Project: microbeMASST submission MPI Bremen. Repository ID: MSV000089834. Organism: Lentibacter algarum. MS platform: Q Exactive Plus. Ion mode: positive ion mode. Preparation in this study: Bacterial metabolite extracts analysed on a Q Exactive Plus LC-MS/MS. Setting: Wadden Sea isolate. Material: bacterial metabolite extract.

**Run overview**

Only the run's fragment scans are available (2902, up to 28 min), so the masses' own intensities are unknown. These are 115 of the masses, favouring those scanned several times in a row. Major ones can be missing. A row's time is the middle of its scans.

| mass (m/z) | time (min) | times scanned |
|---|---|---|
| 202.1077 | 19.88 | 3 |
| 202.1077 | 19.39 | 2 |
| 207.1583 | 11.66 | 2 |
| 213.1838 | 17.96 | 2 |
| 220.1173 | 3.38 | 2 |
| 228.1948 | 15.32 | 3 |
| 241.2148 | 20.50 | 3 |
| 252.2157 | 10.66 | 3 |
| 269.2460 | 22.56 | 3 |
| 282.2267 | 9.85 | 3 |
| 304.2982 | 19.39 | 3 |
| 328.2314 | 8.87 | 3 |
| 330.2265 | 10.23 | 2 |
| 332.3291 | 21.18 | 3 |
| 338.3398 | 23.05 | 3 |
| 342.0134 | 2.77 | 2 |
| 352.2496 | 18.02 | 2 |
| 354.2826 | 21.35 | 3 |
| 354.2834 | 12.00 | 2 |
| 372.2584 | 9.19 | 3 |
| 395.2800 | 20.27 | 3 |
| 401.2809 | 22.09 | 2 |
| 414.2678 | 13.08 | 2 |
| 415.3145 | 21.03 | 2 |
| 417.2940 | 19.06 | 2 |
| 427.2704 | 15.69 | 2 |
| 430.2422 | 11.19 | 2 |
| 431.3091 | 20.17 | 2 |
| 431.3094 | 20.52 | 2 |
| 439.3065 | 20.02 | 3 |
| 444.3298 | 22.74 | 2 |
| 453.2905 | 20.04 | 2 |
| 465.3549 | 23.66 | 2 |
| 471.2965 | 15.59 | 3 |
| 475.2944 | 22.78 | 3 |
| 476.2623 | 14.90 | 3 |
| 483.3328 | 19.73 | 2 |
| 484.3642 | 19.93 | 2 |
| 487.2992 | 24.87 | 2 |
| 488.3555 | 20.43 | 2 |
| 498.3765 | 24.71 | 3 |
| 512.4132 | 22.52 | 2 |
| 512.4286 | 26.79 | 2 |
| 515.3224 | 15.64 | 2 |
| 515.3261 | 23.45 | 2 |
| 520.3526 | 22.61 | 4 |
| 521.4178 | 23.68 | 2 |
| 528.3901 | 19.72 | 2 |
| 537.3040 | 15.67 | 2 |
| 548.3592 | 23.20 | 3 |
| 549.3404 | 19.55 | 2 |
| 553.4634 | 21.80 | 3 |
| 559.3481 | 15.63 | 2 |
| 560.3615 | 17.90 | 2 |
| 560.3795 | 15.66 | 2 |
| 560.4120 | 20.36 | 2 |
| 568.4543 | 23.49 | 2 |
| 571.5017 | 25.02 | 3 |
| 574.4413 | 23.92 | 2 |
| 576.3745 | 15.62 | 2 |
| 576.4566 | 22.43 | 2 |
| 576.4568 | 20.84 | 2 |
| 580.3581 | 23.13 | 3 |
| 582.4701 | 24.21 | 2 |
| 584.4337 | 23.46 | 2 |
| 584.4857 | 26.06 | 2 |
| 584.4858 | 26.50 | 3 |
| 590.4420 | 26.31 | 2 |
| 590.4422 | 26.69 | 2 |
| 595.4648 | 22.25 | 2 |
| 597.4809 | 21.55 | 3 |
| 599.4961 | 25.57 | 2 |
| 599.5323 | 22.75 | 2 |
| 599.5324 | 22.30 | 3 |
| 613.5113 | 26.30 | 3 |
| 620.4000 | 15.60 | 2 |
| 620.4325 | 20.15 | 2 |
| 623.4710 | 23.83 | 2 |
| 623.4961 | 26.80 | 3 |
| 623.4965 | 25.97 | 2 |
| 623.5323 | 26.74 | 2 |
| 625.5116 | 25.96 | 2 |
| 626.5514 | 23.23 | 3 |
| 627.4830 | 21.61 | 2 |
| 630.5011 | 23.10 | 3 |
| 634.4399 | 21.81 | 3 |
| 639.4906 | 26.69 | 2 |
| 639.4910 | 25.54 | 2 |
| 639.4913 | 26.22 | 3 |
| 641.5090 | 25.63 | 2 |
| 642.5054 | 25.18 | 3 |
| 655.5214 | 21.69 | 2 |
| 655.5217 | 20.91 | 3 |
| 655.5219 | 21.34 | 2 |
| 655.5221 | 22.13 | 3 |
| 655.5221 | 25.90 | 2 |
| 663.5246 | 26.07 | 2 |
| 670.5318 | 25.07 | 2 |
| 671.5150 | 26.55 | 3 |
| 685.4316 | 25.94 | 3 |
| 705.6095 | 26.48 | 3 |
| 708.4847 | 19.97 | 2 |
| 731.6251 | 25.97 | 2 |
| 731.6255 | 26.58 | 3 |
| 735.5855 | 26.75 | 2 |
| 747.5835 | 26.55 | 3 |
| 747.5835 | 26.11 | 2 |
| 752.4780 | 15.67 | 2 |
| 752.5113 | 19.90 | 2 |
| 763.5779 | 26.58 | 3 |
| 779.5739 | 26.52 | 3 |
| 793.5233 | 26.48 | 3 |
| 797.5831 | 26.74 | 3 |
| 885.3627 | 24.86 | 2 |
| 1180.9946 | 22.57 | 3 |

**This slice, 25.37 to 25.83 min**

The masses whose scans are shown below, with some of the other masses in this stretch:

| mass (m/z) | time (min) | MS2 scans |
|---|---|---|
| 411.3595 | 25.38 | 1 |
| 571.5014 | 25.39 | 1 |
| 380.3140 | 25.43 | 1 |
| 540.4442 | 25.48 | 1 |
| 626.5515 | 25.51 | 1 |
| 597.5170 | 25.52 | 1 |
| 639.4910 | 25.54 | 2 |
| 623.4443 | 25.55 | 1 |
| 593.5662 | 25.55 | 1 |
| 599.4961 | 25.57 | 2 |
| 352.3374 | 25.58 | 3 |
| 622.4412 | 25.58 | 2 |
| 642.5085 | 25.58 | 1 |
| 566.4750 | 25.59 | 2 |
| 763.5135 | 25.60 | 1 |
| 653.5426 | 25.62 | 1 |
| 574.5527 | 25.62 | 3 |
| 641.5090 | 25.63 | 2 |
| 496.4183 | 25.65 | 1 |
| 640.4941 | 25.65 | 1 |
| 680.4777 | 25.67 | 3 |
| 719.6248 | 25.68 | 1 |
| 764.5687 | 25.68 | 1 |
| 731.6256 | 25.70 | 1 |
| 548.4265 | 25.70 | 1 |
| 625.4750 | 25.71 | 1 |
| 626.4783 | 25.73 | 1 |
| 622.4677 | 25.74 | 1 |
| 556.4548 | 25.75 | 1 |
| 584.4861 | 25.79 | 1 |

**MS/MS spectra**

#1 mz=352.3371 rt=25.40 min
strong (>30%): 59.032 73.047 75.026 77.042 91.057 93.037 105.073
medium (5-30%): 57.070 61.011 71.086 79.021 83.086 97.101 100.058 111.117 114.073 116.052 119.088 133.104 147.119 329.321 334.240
Fragments with one fitting formula: 111.117 C8H15+, 97.101 C7H13+, 83.086 C6H11+, 71.086 C5H11+, 57.070 C4H9+.

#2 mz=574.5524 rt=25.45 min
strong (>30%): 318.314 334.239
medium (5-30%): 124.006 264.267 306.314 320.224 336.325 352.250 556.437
A weak lead: Cer 38:2;O2, C38H73NO3, [M+H-H2O]+. Confidence 0.68.
Peak assignments: 306.314 C21H40N+; 318.314 C22H40N+; 336.325 C22H42NO+

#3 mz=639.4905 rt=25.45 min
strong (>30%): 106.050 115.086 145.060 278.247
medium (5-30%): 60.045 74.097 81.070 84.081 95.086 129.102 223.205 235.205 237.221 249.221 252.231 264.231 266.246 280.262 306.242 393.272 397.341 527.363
C36H67N2O7+; most likely C36H66N2O7 as [M+H]+. No structure assigned. Confidence 0.99. Likely class: Carboxylic acids and derivatives.
Peak assignments: 60.045 C2H6NO+; 74.097 C4H12N+; 81.070 C6H9+; 84.081 C5H10N+; 95.086 C7H11+; 106.050 C3H8NO3+; 115.086 C5H11N2O+; 129.102 C6H13N2O+; 145.060 C5H9N2O3+; 223.205 C15H27O+; 235.205 C16H27O+; 237.221 C16H29O+; 249.221 C17H29O+; 252.231 C16H30NO+; 264.231 C17H30NO+; 278.247 C18H32NO+; 280.262 C18H34NO+; 306.242 C19H32NO2+; 397.341 C23H45N2O3+
Chance of each structure for C36H66N2O7 [M+H]+: 0.13 CCCCCCCC=CC(CCCCCCC(=O)NCC(=O)NC(CO)C(=O)O)OC(=O)CCCCCCCCCCCCC; 0.07 CC(C)CCCCCCCC=CCCC(=O)OC(CCCCCCCCCCC(C)C)CC(=O)NCC(=O)NC(CO)C(=O)O; 0.80 other

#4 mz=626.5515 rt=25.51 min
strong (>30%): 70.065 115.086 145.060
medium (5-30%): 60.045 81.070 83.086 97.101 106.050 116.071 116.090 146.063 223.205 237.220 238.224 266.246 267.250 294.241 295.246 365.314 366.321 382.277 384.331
[M+H]+ of C37H72N2O5; a weak lead is 5-amino-2-(9-tridecanoyloxynonadecanoylamino)pentanoic acid, CCCCCCCCCCCCC(=O)OC(CCCCCCCCCC)CCCCCCCC(=O)NC(CCCN)C(=O)O or something close to it. Confidence 0.52. Likely class: Carboxylic acids and derivatives. What was isolated is the M+1 isotope of that ion.

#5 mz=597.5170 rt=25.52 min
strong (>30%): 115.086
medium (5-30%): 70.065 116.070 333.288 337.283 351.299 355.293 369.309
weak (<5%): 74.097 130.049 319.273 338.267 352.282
C35H69N2O5+; most likely C35H68N2O5 as [M+H]+. No structure assigned. Confidence 0.99. Likely class: Carboxylic acids and derivatives.
Peak assignments: 70.065 C4H8N+; 74.097 C4H12N+; 115.086 C5H11N2O+; 116.070 C5H10NO2+; 130.049 C5H8NO3+; 319.273 C20H35N2O+; 338.267 C20H36NO3+; 351.299 C21H39N2O2+; 369.309 C21H41N2O3+
Chance of each structure for C35H68N2O5 [M+H]+: 0.10 CCCCCCCCCCCCC(CC(=O)NC(CCCN)C(=O)O)OC(=O)CCCCCCCCCCCC(C)C (in silico); 0.05 CC(C)CCCCCCCCCCCC(=O)OC(CCCCCCCCCC(C)C)CC(=O)NC(CCCN)C(=O)O (in silico); 0.03 CCCCCCCCCCCCCCC(=O)OC(CCCCCCC)CCCCCCC(=O)NC(CCCN)C(=O)O; 0.03 5-amino-2-(9-undecanoyloxynonadecanoylamino)pentanoic acid, CCCCCCCCCCC(=O)OC(CCCCCCCCCC)CCCCCCCC(=O)NC(CCCN)C(=O)O; 0.79 other

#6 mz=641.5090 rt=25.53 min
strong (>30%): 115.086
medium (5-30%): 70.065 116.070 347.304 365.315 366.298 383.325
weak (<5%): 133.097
[M+H]+ of C36H68N2O7; a weak lead is Topostin D (D640), CCCCCCCCCCCCCC(CC(=O)NCC(=O)NC(CO)C(=O)O)OC(=O)CCCCCCCCCCCC(C)C or something close to it. Confidence 0.51. Likely class: Carboxylic acids and derivatives.
Peak assignments: 70.065 C4H8N+; 115.086 C5H11N2O+; 116.070 C5H10NO2+; 133.097 C5H13N2O2+; 347.304 C22H39N2O+; 365.315 C22H41N2O2+; 366.298 C22H40NO3+; 383.325 C22H43N2O3+

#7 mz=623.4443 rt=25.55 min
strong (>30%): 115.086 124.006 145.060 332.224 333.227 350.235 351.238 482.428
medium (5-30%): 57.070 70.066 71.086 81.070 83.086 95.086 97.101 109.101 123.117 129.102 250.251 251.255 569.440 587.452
Best ion formula, uncertain: C32H65NO8P+. What was isolated is the M+1 isotope of that ion.

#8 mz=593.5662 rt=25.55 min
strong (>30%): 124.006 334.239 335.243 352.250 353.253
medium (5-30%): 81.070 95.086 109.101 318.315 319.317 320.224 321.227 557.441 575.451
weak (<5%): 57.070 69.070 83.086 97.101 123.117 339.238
Fragments with one fitting formula: 109.101 C8H13+, 95.086 C7H11+, 81.070 C6H9+.

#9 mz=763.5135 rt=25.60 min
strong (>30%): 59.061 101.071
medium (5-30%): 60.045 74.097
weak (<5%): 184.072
Fragments with one fitting formula: 101.071 C4H9N2O+, 74.097 C4H12N+, 60.045 C2H6NO+, 59.061 C2H7N2+.

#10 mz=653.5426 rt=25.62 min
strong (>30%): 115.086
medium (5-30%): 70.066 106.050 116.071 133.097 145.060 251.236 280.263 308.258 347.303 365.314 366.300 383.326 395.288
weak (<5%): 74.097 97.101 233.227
C38H73N2O6+; most likely C38H72N2O6 as [M+H]+. No structure assigned. Confidence 0.87. Likely class: Carboxylic acids and derivatives.
Peak assignments: 70.066 C4H8N+; 74.097 C4H12N+; 97.101 C7H13+; 106.050 C3H8NO3+; 115.086 C5H11N2O+; 116.071 C5H10NO2+; 133.097 C5H13N2O2+; 145.060 C5H9N2O3+; 233.227 C17H29+; 251.236 C17H31O+; 280.263 C18H34NO+; 308.258 C19H34NO2+; 365.314 C22H41N2O2+; 366.300 C22H40NO3+; 383.326 C22H43N2O3+; 395.288 C22H39N2O4+
Chance of each structure for C38H72N2O6 [M+H]+: 0.15 CC(C)CCCCCCCCCCCC(CC(=O)NC(CCCN)C(=O)O)OC(=O)CC(=O)CCCCCCCCCCC(C)C (in silico); 0.85 other

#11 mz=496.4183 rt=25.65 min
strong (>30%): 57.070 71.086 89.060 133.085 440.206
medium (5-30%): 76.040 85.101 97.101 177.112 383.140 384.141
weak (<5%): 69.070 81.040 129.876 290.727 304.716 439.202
[M+NH4]+ of C26H54O7; a weak lead is 3,6,9,12,15,18-Hexaoxadotriacontan-1-ol, CCCCCCCCCCCCCCOCCOCCOCCOCCOCCOCCO or something close to it. Confidence 0.52. Likely class: Organooxygen compounds.
Peak assignments: 57.070 C4H9+; 69.070 C5H9+; 71.086 C5H11+; 85.101 C6H13+; 97.101 C7H13+
Chance of each structure for C26H54O7 [M+NH4]+: 0.47 3,6,9,12,15,18-Hexaoxadotriacontan-1-ol, CCCCCCCCCCCCCCOCCOCCOCCOCCOCCOCCO; 0.53 other

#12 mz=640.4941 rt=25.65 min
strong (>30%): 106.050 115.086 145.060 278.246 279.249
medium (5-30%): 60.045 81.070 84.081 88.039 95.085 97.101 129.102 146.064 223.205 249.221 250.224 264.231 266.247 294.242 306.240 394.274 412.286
[M+H]+ of C36H66N2O7; a weak lead is CCCCCCCCCC=CC(CCCCCCCCC(=O)NCC(=O)NC(CO)C(=O)O)OC(=O)CCCCCCCCC or something close to it. Confidence 0.51. Likely class: Carboxylic acids and derivatives. What was isolated is the M+1 isotope of that ion.

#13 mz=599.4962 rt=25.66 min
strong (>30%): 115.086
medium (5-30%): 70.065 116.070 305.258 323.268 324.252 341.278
C34H67N2O6+; most likely C34H66N2O6 as [M+H]+. No structure assigned. Confidence 0.84. Likely class: Carboxylic acids and derivatives.
Peak assignments: 70.065 C4H8N+; 115.086 C5H11N2O+; 116.070 C5H10NO2+; 305.258 C19H33N2O+; 323.268 C19H35N2O2+; 324.252 C19H34NO3+; 341.278 C19H37N2O3+

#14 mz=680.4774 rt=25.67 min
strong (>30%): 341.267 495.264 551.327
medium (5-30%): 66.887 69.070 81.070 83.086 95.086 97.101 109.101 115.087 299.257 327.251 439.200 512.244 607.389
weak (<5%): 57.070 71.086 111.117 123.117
[M+NH4]+ of C42H63O4P; a weak lead is Tris(2,4-di-tert-butylphenyl)phosphate, CC(C)(C)c1ccc(OP(=O)(Oc2ccc(C(C)(C)C)cc2C(C)(C)C)Oc2ccc(C(C)(C)C)cc2C(C)(C)C)c(C(C)(C)C)c1 or something close to it. Confidence 0.57.
Peak assignments: 57.070 C4H9+; 69.070 C5H9+; 71.086 C5H11+; 81.070 C6H9+; 83.086 C6H11+; 95.086 C7H11+; 97.101 C7H13+; 109.101 C8H13+; 111.117 C8H15+; 123.117 C9H15+; 495.264 C30H40O4P+ (loss of C12H27N); 551.327 C34H48O4P+ (loss of C8H19N); 607.389 C38H56O4P+ (loss of C4H11N)
Chance of each structure for C42H63O4P [M+NH4]+: 0.35 Tris(2,4-di-tert-butylphenyl)phosphate, CC(C)(C)c1ccc(OP(=O)(Oc2ccc(C(C)(C)C)cc2C(C)(C)C)Oc2ccc(C(C)(C)C)cc2C(C)(C)C)c(C(C)(C)C)c1; 0.04 tris(3,5-ditert-butylphenyl) phosphate, CC(C)(C)c1cc(OP(=O)(Oc2cc(C(C)(C)C)cc(C(C)(C)C)c2)Oc2cc(C(C)(C)C)cc(C(C)(C)C)c2)cc(C(C)(C)C)c1; 0.61 other

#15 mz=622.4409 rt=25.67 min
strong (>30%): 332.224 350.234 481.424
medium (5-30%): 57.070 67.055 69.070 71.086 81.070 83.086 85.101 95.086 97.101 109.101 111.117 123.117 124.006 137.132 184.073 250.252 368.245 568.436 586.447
Ion formula C32H65NO8P+; adduct and structure open. Confidence 1.00. Likely class: Glycerophospholipids.
Peak assignments: 57.070 C4H9+; 67.055 C5H7+; 69.070 C5H9+; 71.086 C5H11+; 81.070 C6H9+; 83.086 C6H11+; 85.101 C6H13+; 95.086 C7H11+; 97.101 C7H13+; 109.101 C8H13+; 111.117 C8H15+; 123.117 C9H15+; 137.132 C10H17+; 184.073 C5H15NO4P+; 250.252 C17H32N+; 481.424 C30H57O4+ (loss of C2H8NO4P)

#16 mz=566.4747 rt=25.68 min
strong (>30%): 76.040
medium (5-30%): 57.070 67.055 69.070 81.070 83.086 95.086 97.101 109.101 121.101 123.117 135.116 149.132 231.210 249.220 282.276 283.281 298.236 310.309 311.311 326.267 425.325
C34H64NO5+; most likely C34H63NO5 as [M+H]+. No structure assigned. Confidence 0.96. Likely class: Carboxylic acids and derivatives.
Peak assignments: 57.070 C4H9+; 67.055 C5H7+; 69.070 C5H9+; 76.040 C2H6NO2+; 81.070 C6H9+; 83.086 C6H11+; 95.086 C7H11+; 97.101 C7H13+; 109.101 C8H13+; 121.101 C9H13+; 123.117 C9H15+; 135.116 C10H15+; 149.132 C11H17+; 231.210 C17H27+; 249.220 C17H29O+; 298.236 C17H32NO3+; 310.309 C20H40NO+; 425.325 C25H45O5+ (loss of C9H19N)
Chance of each structure for C34H63NO5 [M+H]+: 0.21 CC(C)CCCCCCCC=CCCC(=O)OC(CCCCCCCCCCCC(C)C)CC(=O)NCC(=O)O; 0.07 CCCCCC=CCCCCCCCC(=O)OC(CCCCCCCC)CCCCCCCC(=O)NCC(=O)O; 0.03 2-[8-[(Z)-hexadec-9-enoyl]oxyhexadecanoylamino]acetic acid, CCCCCCC=CCCCCCCCC(=O)OC(CCCCCCCC)CCCCCCC(=O)NCC(=O)O; 0.69 other

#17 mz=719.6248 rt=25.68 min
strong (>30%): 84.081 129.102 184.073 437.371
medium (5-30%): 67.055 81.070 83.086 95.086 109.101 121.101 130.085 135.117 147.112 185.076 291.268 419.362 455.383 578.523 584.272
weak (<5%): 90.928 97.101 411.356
Fragments with one fitting formula: 147.112 C6H15N2O2+, 135.117 C10H15+, 121.101 C9H13+, 109.101 C8H13+, 95.086 C7H11+, 84.081 C5H10N+, 83.086 C6H11+, 81.070 C6H9+, 67.055 C5H7+. Often a marker: 84.081 (lysine or pipecolate immonium); isomers are possible.

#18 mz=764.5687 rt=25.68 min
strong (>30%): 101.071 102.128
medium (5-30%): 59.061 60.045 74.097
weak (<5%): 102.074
Fragments with one fitting formula: 102.128 C6H16N+, 101.071 C4H9N2O+, 74.097 C4H12N+, 60.045 C2H6NO+, 59.061 C2H7N2+.

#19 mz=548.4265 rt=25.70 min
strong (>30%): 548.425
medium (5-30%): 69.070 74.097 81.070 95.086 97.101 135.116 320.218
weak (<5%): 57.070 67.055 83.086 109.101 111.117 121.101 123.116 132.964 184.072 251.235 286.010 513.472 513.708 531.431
C31H59NNaO5+; most likely C31H59NO5 as [M+Na]+. No structure assigned. Confidence 0.87. Likely class: Carboxylic acids and derivatives. This ion alone may not settle the call.
Peak assignments: 57.070 C4H9+; 67.055 C5H7+; 69.070 C5H9+; 74.097 C4H12N+; 81.070 C6H9+; 83.086 C6H11+; 95.086 C7H11+; 97.101 C7H13+; 109.101 C8H13+; 111.117 C8H15+; 121.101 C9H13+; 123.116 C9H15+; 135.116 C10H15+; 548.425 precursor

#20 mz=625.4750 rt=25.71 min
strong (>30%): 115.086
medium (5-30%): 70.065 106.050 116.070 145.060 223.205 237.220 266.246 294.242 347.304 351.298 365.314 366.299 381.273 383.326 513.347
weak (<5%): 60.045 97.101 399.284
[M+H]+ of C35H64N2O7; a weak lead is CCCCC=CCCCCCCCC(=O)OC(CCCCCCCC)CCCCCCC(=O)NCC(=O)NC(CO)C(=O)O or something close to it. Confidence 0.51. Likely class: Carboxylic acids and derivatives.
Peak assignments: 60.045 C2H6NO+; 70.065 C4H8N+; 97.101 C7H13+; 106.050 C3H8NO3+; 115.086 C5H11N2O+; 116.070 C5H10NO2+; 145.060 C5H9N2O3+; 223.205 C15H27O+; 237.220 C16H29O+; 266.246 C17H32NO+; 294.242 C18H32NO2+; 347.304 C22H39N2O+; 365.314 C22H41N2O2+; 366.299 C22H40NO3+; 381.273 C21H37N2O4+; 383.326 C22H43N2O3+; 399.284 C21H39N2O5+
Chance of each structure for C35H64N2O7 [M+H]+: 0.15 CCCCC=CCCCCCCCC(=O)OC(CCCCCCCC)CCCCCCC(=O)NCC(=O)NC(CO)C(=O)O; 0.04 CCCCCC=CCCCCCCCC(=O)OC(CCCCCCC)CCCCCCC(=O)NCC(=O)NC(CO)C(=O)O; 0.03 CC(C)CCCCCCCC=CCCC(=O)OC(CCCCCCCCCC(C)C)CC(=O)NCC(=O)NC(CO)C(=O)O (in silico); 0.78 other

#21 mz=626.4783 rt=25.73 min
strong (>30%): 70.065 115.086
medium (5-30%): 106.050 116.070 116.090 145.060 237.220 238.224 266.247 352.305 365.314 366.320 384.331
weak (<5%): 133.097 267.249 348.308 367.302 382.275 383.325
[M+H]+ of C35H64N2O7; a weak lead is CCCC=CCCCCCCCC(=O)OC(CCCCCCCC)CCCCCCCC(=O)NCC(=O)NC(CO)C(=O)O or something close to it. Confidence 0.52. Likely class: Carboxylic acids and derivatives. What was isolated is the M+1 isotope of that ion.

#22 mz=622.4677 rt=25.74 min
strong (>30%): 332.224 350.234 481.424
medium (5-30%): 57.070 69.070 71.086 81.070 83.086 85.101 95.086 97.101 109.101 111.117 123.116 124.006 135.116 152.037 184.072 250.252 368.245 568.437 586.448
Best ion formula, uncertain: C33H68NO7S+. This ion alone may not settle the call. Confidence 0.76.
Peak assignments: 57.070 C4H9+; 69.070 C5H9+; 71.086 C5H11+; 81.070 C6H9+; 83.086 C6H11+; 85.101 C6H13+; 95.086 C7H11+; 97.101 C7H13+; 109.101 C8H13+; 111.117 C8H15+; 123.116 C9H15+; 124.006 C2H6NO3S+; 135.116 C10H15+; 152.037 C4H10NO3S+; 250.252 C17H32N+; 332.224 C17H34NO3S+; 350.234 C17H36NO4S+; 368.245 C17H38NO5S+; 481.424 C30H57O4+; 568.437 C33H62NO4S+ (loss of 3 H2O); 586.448 C33H64NO5S+ (loss of 2 H2O)

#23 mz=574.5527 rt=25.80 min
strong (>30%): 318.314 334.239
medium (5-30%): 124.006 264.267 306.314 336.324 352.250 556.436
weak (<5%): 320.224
A weak lead: Cer 38:2;O2, C38H73NO3, [M+H-H2O]+. Confidence 0.68.
Peak assignments: 306.314 C21H40N+; 318.314 C22H40N+

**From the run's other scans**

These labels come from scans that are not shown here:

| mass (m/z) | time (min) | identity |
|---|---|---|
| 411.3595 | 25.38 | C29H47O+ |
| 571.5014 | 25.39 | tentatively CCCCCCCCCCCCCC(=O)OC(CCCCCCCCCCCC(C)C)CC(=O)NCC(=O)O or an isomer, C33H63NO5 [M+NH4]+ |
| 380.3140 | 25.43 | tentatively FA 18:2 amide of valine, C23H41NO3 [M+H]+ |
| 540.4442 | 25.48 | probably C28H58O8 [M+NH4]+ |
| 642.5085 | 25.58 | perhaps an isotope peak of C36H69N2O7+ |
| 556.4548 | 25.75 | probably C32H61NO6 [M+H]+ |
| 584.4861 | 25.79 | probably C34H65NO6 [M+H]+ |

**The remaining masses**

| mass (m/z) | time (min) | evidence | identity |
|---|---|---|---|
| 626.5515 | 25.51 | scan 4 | perhaps an isotope peak of C37H73N2O5+ |
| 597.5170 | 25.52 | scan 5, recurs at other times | probably C35H68N2O5 [M+H]+ (perhaps background, or a peak's tail) |
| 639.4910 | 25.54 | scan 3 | probably C36H66N2O7 [M+H]+ |
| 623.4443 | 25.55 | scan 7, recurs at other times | perhaps an isotope peak of C32H65NO8P+ (perhaps background, or a peak's tail) |
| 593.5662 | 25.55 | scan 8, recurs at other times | no label (perhaps background, or a peak's tail) |
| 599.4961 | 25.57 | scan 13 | probably C34H66N2O6 [M+H]+ |
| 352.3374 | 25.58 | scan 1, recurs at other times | no label (perhaps background, or a peak's tail) |
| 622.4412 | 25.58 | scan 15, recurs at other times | C32H65NO8P+ (perhaps background, or a peak's tail) |
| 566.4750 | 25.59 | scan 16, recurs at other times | probably C34H63NO5 [M+H]+ (perhaps background, or a peak's tail) |
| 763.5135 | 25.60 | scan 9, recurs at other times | no label (perhaps background, or a peak's tail) |
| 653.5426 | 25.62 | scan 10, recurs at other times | probably C38H72N2O6 [M+H]+ (perhaps background, or a peak's tail) |
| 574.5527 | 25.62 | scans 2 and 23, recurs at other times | tentatively Cer 38:2;O2, C38H73NO3 [M+H-H2O]+ (perhaps background, or a peak's tail) |
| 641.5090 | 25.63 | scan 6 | tentatively Topostin D (D640) or an isomer, C36H68N2O7 [M+H]+ |
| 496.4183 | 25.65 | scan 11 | tentatively 3,6,9,12,15,18-Hexaoxadotriacontan-1-ol or an isomer, C26H54O7 [M+NH4]+, usually a lab contaminant |
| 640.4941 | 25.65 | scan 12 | perhaps an isotope peak of C36H67N2O7+ |
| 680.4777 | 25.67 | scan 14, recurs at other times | tentatively Tris(2,4-di-tert-butylphenyl)phosphate or an isomer, C42H63O4P [M+NH4]+, usually a lab contaminant (perhaps background, or a peak's tail) |
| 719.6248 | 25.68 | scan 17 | no label |
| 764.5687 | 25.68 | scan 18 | no label |
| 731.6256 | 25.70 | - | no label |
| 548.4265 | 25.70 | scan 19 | probably C31H59NO5 [M+Na]+ |
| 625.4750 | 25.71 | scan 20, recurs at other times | tentatively CCCCC=CCCCCCCCC(=O)OC(CCCCCCCC)CCCCCCC(=O)NCC(=O)NC(CO)C(=O)O or an isomer, C35H64N2O7 [M+H]+ (perhaps background, or a peak's tail) |
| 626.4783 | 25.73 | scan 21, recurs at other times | perhaps an isotope peak of C35H65N2O7+ (perhaps background, or a peak's tail) |
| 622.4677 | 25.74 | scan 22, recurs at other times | tentatively C33H68NO7S+ (perhaps background, or a peak's tail) |